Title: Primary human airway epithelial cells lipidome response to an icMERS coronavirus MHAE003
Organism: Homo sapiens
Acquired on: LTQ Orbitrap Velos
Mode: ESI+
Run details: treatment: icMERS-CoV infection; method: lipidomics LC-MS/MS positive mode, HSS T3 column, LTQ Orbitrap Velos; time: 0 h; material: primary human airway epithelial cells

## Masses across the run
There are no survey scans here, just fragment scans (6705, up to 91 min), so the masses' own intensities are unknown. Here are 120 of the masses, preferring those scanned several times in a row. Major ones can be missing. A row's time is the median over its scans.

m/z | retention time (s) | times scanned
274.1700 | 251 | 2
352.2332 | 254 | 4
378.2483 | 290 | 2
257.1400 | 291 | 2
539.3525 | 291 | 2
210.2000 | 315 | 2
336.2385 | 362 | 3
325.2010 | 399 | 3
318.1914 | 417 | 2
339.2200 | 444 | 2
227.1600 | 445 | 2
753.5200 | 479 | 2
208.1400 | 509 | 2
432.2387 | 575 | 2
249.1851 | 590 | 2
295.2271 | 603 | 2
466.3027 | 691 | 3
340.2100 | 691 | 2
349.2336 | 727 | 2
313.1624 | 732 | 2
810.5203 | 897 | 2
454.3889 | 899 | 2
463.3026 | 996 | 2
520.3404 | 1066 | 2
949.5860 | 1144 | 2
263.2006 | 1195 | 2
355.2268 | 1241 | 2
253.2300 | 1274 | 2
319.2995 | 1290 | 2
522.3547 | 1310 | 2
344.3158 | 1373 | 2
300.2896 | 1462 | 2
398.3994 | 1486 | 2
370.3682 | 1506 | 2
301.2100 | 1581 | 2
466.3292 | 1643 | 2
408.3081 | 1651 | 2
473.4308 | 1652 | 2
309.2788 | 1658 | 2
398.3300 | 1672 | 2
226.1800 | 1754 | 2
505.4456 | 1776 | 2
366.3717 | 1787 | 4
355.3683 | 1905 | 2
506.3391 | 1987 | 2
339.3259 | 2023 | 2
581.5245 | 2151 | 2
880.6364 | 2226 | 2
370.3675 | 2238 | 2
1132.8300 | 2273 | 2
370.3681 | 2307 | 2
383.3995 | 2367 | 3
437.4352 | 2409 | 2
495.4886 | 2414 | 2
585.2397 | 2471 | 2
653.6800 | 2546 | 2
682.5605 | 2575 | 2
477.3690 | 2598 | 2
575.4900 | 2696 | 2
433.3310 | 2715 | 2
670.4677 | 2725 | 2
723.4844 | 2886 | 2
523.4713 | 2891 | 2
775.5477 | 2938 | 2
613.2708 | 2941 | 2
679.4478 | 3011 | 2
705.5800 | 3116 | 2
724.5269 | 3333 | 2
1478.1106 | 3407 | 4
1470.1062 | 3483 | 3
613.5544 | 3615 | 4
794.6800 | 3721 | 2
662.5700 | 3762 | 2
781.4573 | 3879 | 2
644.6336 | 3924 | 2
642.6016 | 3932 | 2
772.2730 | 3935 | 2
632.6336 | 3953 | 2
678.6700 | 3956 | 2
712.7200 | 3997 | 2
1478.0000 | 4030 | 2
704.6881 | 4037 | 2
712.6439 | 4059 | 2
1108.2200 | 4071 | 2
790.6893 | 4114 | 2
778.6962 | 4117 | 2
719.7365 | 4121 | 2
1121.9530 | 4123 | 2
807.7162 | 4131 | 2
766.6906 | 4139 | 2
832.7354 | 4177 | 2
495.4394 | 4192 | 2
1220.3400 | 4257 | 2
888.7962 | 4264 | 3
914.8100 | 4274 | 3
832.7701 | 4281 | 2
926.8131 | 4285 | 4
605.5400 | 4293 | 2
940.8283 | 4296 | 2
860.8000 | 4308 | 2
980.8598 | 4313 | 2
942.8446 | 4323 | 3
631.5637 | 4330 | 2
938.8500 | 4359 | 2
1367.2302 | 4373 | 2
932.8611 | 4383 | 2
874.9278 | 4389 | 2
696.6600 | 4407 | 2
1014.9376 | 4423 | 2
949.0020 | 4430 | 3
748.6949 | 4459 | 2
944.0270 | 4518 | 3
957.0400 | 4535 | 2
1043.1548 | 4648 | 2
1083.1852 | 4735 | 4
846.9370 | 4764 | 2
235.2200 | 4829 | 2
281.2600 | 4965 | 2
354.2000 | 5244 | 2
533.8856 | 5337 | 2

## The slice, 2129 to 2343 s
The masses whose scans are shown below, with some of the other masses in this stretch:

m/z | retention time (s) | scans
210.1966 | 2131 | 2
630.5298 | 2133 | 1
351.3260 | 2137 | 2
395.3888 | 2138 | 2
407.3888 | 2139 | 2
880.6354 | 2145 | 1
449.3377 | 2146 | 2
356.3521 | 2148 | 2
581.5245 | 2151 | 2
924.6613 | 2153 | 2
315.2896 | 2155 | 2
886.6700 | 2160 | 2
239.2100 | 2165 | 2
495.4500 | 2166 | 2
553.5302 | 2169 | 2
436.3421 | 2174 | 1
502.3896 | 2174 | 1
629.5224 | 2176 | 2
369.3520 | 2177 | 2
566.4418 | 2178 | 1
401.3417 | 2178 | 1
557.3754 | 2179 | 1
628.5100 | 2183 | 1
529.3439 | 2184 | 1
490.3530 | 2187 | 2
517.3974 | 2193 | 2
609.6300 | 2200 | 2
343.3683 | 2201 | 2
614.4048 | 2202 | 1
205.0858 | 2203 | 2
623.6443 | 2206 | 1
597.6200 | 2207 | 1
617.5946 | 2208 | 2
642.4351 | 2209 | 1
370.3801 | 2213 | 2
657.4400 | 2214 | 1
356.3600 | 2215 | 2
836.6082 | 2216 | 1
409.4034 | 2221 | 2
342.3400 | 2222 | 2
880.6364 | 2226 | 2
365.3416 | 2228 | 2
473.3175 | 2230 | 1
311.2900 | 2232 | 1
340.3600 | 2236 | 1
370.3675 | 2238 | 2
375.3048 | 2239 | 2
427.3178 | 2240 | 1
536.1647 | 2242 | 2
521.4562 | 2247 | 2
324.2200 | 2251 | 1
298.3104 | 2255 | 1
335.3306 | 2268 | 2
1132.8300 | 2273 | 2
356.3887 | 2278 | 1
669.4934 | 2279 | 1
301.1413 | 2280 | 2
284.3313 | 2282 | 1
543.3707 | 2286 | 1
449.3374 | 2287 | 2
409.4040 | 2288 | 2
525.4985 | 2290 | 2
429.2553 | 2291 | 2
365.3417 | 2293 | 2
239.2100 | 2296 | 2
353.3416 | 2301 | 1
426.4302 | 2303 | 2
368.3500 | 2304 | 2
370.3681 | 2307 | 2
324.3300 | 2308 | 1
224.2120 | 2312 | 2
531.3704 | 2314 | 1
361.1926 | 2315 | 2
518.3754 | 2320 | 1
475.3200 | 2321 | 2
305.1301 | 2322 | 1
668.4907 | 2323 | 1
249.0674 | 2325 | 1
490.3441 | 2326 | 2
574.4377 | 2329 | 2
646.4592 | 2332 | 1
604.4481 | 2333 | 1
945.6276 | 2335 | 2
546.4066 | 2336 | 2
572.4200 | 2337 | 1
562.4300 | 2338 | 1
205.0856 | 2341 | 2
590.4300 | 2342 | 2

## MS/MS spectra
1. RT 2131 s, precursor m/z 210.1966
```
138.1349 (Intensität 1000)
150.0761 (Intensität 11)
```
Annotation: Composition C12H24N3+; not identified further. A better scan would help confirm this. Much of the strong signal is not assigned to this ion.

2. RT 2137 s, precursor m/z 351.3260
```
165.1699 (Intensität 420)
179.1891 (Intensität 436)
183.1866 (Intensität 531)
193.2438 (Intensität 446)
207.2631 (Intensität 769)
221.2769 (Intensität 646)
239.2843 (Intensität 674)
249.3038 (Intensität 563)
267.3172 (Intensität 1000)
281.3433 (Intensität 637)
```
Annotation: Composition C23H43O2+; not identified further. A better scan would help confirm this. Much of the strong signal is not assigned to this ion.

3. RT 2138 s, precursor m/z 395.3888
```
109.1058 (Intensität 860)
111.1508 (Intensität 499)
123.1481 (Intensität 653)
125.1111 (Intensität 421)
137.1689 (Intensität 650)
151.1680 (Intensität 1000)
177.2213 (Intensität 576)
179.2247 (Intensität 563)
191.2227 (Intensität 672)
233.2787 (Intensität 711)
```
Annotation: Composition C26H51O2+; not identified further. A better scan would help confirm this. Much of the strong signal is not assigned to this ion.

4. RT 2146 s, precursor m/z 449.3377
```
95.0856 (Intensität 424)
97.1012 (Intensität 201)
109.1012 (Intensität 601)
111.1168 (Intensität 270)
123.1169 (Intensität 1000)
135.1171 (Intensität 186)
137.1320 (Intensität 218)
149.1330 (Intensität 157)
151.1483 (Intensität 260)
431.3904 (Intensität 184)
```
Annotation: Tentative formulas, best first: C26H45N2O4+, score 0.38; C31H45O2+, score 0.12; C24H50O5P+, score 0.11. Fragments with one fitting formula: 151.1483 C11H19+, 149.1330 C11H17+, 135.1171 C10H15+, 123.1169 C9H15+, 111.1168 C8H15+, 109.1012 C8H13+, 97.1012 C7H13+, 95.0856 C7H11+.

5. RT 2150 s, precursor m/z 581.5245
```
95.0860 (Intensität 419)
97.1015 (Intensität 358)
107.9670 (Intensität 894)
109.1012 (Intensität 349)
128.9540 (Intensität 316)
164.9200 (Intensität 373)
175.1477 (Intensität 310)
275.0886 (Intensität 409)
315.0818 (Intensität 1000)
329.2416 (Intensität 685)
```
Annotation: Fragments with one fitting formula: 109.1012 C8H13+, 97.1015 C7H13+, 95.0860 C7H11+.

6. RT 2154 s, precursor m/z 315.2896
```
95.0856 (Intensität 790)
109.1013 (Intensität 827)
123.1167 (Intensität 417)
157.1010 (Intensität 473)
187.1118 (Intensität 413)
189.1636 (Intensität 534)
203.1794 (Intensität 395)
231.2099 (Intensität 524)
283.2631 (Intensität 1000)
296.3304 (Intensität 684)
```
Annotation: C19H39O3+; most likely C19H38O3 as [M+H]+. No structure assigned. (p = 0.89).
Annotated peaks: 95.0856: C7H11+; 109.1013: C8H13+; 123.1167: C9H15+; 231.2099: C17H27+; 283.2631: C18H35O2+ (CH4O lost)
Possible structures for C19H38O3 [M+H]+ (probability): 2-methoxyethyl hexadecanoate, CCCCCCCCCCCCCCCC(=O)OCCOC 35%; none of these 65%

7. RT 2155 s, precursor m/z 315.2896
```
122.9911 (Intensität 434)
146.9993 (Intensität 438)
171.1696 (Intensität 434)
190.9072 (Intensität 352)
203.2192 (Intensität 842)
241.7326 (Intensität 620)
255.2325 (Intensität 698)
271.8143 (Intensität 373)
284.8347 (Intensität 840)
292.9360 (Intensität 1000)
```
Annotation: Composition C19H39O3+; not identified further. A better scan would help confirm this. Much of the strong signal is not assigned to this ion.

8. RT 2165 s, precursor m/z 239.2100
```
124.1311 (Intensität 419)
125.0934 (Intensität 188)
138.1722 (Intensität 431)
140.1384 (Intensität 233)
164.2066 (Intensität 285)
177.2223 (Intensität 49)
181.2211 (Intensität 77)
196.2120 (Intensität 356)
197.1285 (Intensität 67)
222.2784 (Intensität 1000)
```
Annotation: Composition C14H27N2O+; not identified further. A better scan would help confirm this. Much of the strong signal is not assigned to this ion.

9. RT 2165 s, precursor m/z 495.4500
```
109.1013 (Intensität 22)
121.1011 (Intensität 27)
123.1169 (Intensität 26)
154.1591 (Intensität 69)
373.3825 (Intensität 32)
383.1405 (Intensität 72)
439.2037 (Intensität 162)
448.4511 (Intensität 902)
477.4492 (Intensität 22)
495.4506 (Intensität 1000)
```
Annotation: Tentative formulas, best first: C30H59N2O3+, score 0.16. Fragments with one fitting formula: 154.1591 C10H20N+.

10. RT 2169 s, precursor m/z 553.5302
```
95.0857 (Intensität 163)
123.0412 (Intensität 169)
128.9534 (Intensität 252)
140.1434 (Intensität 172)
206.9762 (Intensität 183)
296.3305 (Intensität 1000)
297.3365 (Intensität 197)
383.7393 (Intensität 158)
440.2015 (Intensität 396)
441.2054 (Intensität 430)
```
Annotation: Fragments with one fitting formula: 140.1434 C9H18N+, 95.0857 C7H11+.

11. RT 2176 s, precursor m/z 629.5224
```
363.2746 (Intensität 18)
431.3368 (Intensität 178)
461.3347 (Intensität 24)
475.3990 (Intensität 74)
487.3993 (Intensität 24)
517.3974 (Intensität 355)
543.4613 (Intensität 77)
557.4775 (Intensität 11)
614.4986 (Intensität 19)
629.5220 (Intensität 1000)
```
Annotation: Reads as inorganic or metal-containing ion. A better scan would help confirm this. (p = 0.73)

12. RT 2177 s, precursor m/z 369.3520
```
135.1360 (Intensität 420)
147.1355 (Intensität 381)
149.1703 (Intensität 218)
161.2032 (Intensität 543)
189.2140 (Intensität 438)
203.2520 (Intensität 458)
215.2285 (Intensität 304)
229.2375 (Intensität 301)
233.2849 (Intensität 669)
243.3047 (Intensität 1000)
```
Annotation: Composition C27H45+; not identified further. A better scan would help confirm this. Much of the strong signal is not assigned to this ion.

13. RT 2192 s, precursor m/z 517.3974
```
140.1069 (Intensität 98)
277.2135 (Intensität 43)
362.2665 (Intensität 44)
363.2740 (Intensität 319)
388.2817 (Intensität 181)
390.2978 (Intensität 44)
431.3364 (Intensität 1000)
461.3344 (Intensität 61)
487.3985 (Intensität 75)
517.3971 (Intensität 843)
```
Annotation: Tentative formulas, best first: C26H53N4O6+, score 0.10.

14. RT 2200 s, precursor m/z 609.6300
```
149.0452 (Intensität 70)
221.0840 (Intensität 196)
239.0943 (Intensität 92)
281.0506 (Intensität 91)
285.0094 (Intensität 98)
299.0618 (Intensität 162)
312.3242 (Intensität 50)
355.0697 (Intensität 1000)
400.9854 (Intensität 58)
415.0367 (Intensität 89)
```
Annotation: Reads as siloxane background ion. (p = 0.95)

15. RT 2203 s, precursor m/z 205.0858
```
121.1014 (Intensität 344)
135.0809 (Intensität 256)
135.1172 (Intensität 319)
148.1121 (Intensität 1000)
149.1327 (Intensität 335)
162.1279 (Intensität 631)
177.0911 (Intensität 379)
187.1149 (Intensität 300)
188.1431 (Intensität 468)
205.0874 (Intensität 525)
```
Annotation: Best ion formula, uncertain: C12H13O3+. A better scan would help confirm this.

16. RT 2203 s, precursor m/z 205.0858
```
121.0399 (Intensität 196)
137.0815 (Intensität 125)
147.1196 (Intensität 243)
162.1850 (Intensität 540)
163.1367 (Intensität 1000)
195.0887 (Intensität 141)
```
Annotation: Best ion formula, uncertain: C12H13O3+. A better scan would help confirm this. Much of the strong signal is not assigned to this ion.

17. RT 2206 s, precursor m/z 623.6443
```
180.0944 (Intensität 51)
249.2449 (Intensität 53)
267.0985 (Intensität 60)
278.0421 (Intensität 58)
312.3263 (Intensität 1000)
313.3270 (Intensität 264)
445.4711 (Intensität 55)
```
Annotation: Possibly a dimer of the ion at 312.3263. Tentative formulas, best first: C40H83N2O2+, score 0.09.

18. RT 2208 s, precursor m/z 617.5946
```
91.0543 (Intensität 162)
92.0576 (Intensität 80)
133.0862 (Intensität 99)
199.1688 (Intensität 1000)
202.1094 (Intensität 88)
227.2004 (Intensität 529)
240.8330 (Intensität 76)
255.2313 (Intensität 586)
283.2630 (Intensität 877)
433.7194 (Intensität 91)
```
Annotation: Tentative formulas, best first: C40H77N2O2+, score 0.19. Fragments with one fitting formula: 91.0543 C7H7+. Possible markers: 91.0543 (benzyl or tropylium).

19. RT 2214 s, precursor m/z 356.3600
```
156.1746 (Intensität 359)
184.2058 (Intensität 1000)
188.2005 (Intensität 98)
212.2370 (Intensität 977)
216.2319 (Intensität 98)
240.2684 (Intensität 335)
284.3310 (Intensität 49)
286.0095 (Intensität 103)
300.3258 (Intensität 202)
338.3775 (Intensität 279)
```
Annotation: Tentative formulas, best first: C21H46N3O+, score 0.09. Fragments with one fitting formula: 156.1746 C10H22N+.

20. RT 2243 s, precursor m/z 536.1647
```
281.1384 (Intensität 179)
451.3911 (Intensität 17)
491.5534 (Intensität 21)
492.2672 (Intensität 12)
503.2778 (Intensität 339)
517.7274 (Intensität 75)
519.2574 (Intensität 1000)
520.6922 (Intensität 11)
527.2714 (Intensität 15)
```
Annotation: Reads as siloxane background ion. A better scan would help confirm this. (p = 0.93)

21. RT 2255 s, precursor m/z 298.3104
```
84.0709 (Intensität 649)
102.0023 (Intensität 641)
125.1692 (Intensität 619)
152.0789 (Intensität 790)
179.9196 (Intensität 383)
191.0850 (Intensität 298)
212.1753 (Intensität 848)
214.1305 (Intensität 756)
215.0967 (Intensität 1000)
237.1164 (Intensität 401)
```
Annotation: Composition C19H40NO+; not identified further.

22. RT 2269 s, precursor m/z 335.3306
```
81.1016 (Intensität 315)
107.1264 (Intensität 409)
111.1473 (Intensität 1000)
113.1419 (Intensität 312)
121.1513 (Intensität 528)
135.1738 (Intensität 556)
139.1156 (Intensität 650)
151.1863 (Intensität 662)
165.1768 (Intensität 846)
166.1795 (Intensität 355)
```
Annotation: Composition C23H43O+; not identified further. A better scan would help confirm this. Much of the strong signal is not assigned to this ion.

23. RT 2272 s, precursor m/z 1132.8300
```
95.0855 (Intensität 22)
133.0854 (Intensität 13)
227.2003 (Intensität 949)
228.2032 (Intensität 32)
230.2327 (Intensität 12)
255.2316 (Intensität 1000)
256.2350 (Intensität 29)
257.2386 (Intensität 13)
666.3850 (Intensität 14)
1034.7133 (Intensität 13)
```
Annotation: Best ion formula, uncertain: C58H118NO19+. (p = 0.54).
Annotated peaks: 227.2003: C14H27O2+; 255.2316: C16H31O2+
Possible structures for C58H114O19 [M+NH4]+ (probability): CCCCCCCCCCCCCC(=O)OCCOCCOCCOCCOCCOCCOCCOCCOCCOCCOCCOCCOCCOCCOCCOCCOC(=O)CCCCCCCCCCC (in silico) 16%; none of these 84%

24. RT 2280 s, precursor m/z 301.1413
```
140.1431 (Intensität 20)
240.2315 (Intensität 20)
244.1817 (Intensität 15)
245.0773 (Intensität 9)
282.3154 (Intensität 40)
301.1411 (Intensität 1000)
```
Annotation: Best ion formula, uncertain: C16H22NaO4+. A better scan would help confirm this.

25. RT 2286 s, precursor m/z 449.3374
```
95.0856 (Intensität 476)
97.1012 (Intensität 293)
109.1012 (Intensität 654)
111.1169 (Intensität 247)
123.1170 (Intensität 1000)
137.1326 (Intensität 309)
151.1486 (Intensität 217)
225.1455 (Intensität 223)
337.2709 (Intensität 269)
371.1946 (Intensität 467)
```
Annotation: Fragments with one fitting formula: 151.1486 C11H19+, 137.1326 C10H17+, 123.1170 C9H15+, 111.1169 C8H15+, 109.1012 C8H13+, 97.1012 C7H13+, 95.0856 C7H11+.

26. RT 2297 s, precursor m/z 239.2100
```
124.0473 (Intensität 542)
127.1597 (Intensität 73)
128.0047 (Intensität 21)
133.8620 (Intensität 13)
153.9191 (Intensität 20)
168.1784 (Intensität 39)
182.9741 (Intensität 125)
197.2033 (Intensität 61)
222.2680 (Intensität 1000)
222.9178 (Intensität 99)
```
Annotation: Composition C14H27N2O+; not identified further. A better scan would help confirm this. Much of the strong signal is not assigned to this ion.

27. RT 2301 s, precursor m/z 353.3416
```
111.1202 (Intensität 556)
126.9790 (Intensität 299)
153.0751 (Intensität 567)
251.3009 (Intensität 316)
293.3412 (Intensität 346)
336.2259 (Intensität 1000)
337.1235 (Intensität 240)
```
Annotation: Best ion formula, uncertain: C23H45O2+. A better scan would help confirm this. Much of the strong signal is not assigned to this ion.

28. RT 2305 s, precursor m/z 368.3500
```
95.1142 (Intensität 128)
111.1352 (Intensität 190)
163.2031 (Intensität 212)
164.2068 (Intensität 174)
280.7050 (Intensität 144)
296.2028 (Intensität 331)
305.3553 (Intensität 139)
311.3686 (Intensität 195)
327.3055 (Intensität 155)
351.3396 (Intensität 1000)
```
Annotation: Composition C23H46NO2+; not identified further. A better scan would help confirm this. Much of the strong signal is not assigned to this ion.

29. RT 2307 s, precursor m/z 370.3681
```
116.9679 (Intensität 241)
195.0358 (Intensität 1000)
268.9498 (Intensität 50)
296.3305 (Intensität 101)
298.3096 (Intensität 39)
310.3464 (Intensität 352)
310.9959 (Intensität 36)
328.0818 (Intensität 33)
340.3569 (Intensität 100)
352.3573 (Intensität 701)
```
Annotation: Best ion formula, uncertain: C23H48NO2+. A better scan would help confirm this. (p = 0.81).
Annotated peaks: 296.3305: C20H42N+ (C3H6O2 lost); 310.3464: C21H44N+ (C2H4O2 lost); 340.3569: C22H46NO+ (CH2O lost); 352.3573: C23H46NO+ (H2O lost)

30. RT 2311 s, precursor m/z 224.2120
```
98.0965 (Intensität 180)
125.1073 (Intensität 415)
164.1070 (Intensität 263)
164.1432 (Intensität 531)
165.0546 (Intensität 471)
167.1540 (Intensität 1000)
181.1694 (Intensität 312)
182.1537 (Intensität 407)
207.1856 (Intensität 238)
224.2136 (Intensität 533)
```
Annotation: C13H26N3+; most likely C13H25N3 as [M+H]+. No structure assigned. A better scan would help confirm this. (p = 0.81).
Annotated peaks: 98.0965: C6H12N+; 125.1073: C7H13N2+ (C6H13N lost); 164.1432: C11H18N+ (C2H8N2 lost); 167.1540: C10H19N2+ (C3H7N lost); 181.1694: C11H21N2+ (C2H5N lost); 207.1856: C13H23N2+ (NH3 lost); 224.2136: C13H26N3+ precursor

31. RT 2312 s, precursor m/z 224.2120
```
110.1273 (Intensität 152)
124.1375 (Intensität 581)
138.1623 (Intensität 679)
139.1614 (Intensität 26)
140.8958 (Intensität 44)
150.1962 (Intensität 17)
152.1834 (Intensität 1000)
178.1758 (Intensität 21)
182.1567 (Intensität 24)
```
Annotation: Composition C13H26N3+; not identified further. A better scan would help confirm this. Much of the strong signal is not assigned to this ion.

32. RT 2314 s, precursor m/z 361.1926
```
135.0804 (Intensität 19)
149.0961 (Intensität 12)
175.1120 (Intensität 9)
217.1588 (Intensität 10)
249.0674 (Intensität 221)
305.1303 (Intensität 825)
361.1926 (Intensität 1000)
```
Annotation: C21H30O3P+; most likely C21H29O3P as [M+H]+. No structure assigned. (p = 0.70). Class: Benzene and substituted derivatives.
Annotated peaks: 249.0674: C13H14O3P+; 305.1303: C17H22O3P+ (C4H8 lost); 361.1926: C21H30O3P+ precursor
Possible structures for C21H29O3P [M+H]+ (probability): CC(C)(C)c1ccc(OP(C)(=O)Oc2ccc(C(C)(C)C)cc2)cc1 20%; CC(C)(C)c1ccccc1OP(C)(=O)Oc1ccccc1C(C)(C)C (in silico) 4%; none of these 76%

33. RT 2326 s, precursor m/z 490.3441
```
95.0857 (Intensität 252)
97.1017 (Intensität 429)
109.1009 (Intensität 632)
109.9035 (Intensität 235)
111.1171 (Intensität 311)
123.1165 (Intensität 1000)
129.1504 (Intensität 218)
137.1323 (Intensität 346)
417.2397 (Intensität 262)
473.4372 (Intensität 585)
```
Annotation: Fragments with one fitting formula: 137.1323 C10H17+, 123.1165 C9H15+, 111.1171 C8H15+, 109.1009 C8H13+, 97.1017 C7H13+, 95.0857 C7H11+.

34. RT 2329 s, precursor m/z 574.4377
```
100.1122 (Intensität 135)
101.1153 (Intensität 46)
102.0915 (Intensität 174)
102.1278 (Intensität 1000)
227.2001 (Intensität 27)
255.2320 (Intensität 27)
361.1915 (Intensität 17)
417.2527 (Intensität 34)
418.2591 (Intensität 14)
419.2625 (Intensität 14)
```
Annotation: Tentative formulas, best first: C35H61NO3P+, score 0.11. Fragments with one fitting formula: 102.1278 C6H16N+, 100.1122 C6H14N+.

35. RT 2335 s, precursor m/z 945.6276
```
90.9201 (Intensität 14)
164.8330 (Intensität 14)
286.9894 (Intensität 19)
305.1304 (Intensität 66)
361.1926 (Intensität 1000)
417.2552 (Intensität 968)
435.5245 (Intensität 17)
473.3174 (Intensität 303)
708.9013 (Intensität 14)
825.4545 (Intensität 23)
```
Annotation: Best ion formula, uncertain: C58H91O6P2+. (p = 0.65). Class: Benzene and substituted derivatives.
Possible structures for C29H45O3P [2M+H]+ (probability): bis(2,4-ditert-butylphenyl) methyl phosphite, COP(Oc1ccc(C(C)(C)C)cc1C(C)(C)C)Oc1ccc(C(C)(C)C)cc1C(C)(C)C 29%; CC(C)(C)c1ccc(OP(C)(=O)Oc2ccc(C(C)(C)C)cc2C(C)(C)C)c(C(C)(C)C)c1 11%; none of these 60%

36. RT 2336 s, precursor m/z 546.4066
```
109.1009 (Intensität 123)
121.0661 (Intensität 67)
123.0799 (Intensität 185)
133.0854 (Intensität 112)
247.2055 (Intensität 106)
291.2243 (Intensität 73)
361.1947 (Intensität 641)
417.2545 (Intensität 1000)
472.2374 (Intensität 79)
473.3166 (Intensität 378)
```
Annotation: Tentative formulas, best first: C33H57NO3P+, score 0.13. Fragments with one fitting formula: 121.0661 C8H9O+, 109.1009 C8H13+.

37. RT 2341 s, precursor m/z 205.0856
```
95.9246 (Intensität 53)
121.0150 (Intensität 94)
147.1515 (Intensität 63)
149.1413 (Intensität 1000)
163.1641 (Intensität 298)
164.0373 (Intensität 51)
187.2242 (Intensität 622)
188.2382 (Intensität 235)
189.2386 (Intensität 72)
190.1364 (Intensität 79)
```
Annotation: Composition C12H13O3+; not identified further. A better scan would help confirm this. Much of the strong signal is not assigned to this ion.

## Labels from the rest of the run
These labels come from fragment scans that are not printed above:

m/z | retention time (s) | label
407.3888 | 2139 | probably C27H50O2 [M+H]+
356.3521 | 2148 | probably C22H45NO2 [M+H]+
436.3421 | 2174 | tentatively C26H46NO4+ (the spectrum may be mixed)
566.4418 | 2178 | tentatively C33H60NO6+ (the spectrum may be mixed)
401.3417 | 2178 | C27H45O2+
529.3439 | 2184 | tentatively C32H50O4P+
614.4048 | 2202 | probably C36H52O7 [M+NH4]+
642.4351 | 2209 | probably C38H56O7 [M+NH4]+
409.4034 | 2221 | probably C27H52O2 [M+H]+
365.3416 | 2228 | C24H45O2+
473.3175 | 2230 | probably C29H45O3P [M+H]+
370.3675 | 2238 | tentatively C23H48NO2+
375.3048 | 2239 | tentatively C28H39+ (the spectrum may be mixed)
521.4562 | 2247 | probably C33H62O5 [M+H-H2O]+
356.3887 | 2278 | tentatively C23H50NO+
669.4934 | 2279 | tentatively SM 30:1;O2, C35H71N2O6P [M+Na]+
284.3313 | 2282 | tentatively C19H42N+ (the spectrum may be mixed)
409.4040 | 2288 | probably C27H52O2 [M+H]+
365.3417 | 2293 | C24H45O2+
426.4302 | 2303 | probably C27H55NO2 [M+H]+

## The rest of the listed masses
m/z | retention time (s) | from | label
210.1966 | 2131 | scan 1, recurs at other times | probably C12H24N3+ (the spectrum may be mixed) (perhaps background, or a peak's tail)
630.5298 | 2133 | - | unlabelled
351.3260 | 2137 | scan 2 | probably C23H43O2+ (the spectrum may be mixed)
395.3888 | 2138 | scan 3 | probably C26H51O2+ (the spectrum may be mixed)
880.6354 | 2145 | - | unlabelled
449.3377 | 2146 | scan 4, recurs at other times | unlabelled (perhaps background, or a peak's tail)
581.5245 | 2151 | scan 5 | unlabelled
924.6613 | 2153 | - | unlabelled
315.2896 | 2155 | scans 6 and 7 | probably C19H38O3 [M+H]+
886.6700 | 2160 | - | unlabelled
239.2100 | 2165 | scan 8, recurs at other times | probably C14H27N2O+ (the spectrum may be mixed) (perhaps background, or a peak's tail)
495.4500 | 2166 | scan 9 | unlabelled
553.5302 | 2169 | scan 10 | unlabelled
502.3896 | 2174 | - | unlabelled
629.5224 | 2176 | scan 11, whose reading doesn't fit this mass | unlabelled
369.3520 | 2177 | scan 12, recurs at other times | probably C27H45+ (the spectrum may be mixed) (perhaps background, or a peak's tail)
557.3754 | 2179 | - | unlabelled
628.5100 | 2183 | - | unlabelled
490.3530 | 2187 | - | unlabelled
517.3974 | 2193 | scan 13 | unlabelled
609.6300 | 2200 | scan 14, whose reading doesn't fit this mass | unlabelled
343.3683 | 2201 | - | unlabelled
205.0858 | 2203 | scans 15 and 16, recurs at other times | tentatively C12H13O3+ (perhaps background, or a peak's tail)
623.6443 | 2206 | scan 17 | unlabelled
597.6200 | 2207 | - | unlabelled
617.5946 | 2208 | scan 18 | unlabelled
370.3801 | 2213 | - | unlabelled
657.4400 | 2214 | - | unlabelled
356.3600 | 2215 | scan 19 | unlabelled
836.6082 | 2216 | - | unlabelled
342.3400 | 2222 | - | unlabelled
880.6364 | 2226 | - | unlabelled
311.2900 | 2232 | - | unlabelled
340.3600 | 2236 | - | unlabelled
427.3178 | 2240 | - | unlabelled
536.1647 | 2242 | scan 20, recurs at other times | probably a siloxane background ion (perhaps background, or a peak's tail)
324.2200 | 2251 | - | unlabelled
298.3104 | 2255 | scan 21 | probably C19H40NO+
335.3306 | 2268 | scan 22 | probably C23H43O+ (the spectrum may be mixed)
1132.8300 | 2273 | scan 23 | tentatively C58H118NO19+
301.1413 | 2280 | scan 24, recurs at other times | tentatively C16H22NaO4+ (perhaps background, or a peak's tail)
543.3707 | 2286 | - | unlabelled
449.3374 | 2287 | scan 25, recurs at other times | unlabelled (perhaps background, or a peak's tail)
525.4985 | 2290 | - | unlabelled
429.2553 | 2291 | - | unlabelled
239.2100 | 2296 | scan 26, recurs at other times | probably C14H27N2O+ (the spectrum may be mixed) (perhaps background, or a peak's tail)
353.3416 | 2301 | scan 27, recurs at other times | tentatively C23H45O2+ (the spectrum may be mixed) (perhaps background, or a peak's tail)
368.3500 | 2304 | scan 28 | probably C23H46NO2+ (the spectrum may be mixed)
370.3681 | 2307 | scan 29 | tentatively C23H48NO2+
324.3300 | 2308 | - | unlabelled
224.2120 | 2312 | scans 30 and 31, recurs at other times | probably C13H25N3 [M+H]+ (perhaps background, or a peak's tail)
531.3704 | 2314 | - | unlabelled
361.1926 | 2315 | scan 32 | probably C21H29O3P [M+H]+
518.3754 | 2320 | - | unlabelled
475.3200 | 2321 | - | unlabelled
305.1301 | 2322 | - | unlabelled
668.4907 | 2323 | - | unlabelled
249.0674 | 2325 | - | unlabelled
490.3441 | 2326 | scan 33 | unlabelled
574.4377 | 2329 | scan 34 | unlabelled
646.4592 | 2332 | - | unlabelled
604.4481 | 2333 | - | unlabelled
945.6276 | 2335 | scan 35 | tentatively C58H91O6P2+
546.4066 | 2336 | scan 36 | unlabelled
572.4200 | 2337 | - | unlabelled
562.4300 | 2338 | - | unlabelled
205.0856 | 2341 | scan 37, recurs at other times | probably C12H13O3+ (the spectrum may be mixed) (perhaps background, or a peak's tail)
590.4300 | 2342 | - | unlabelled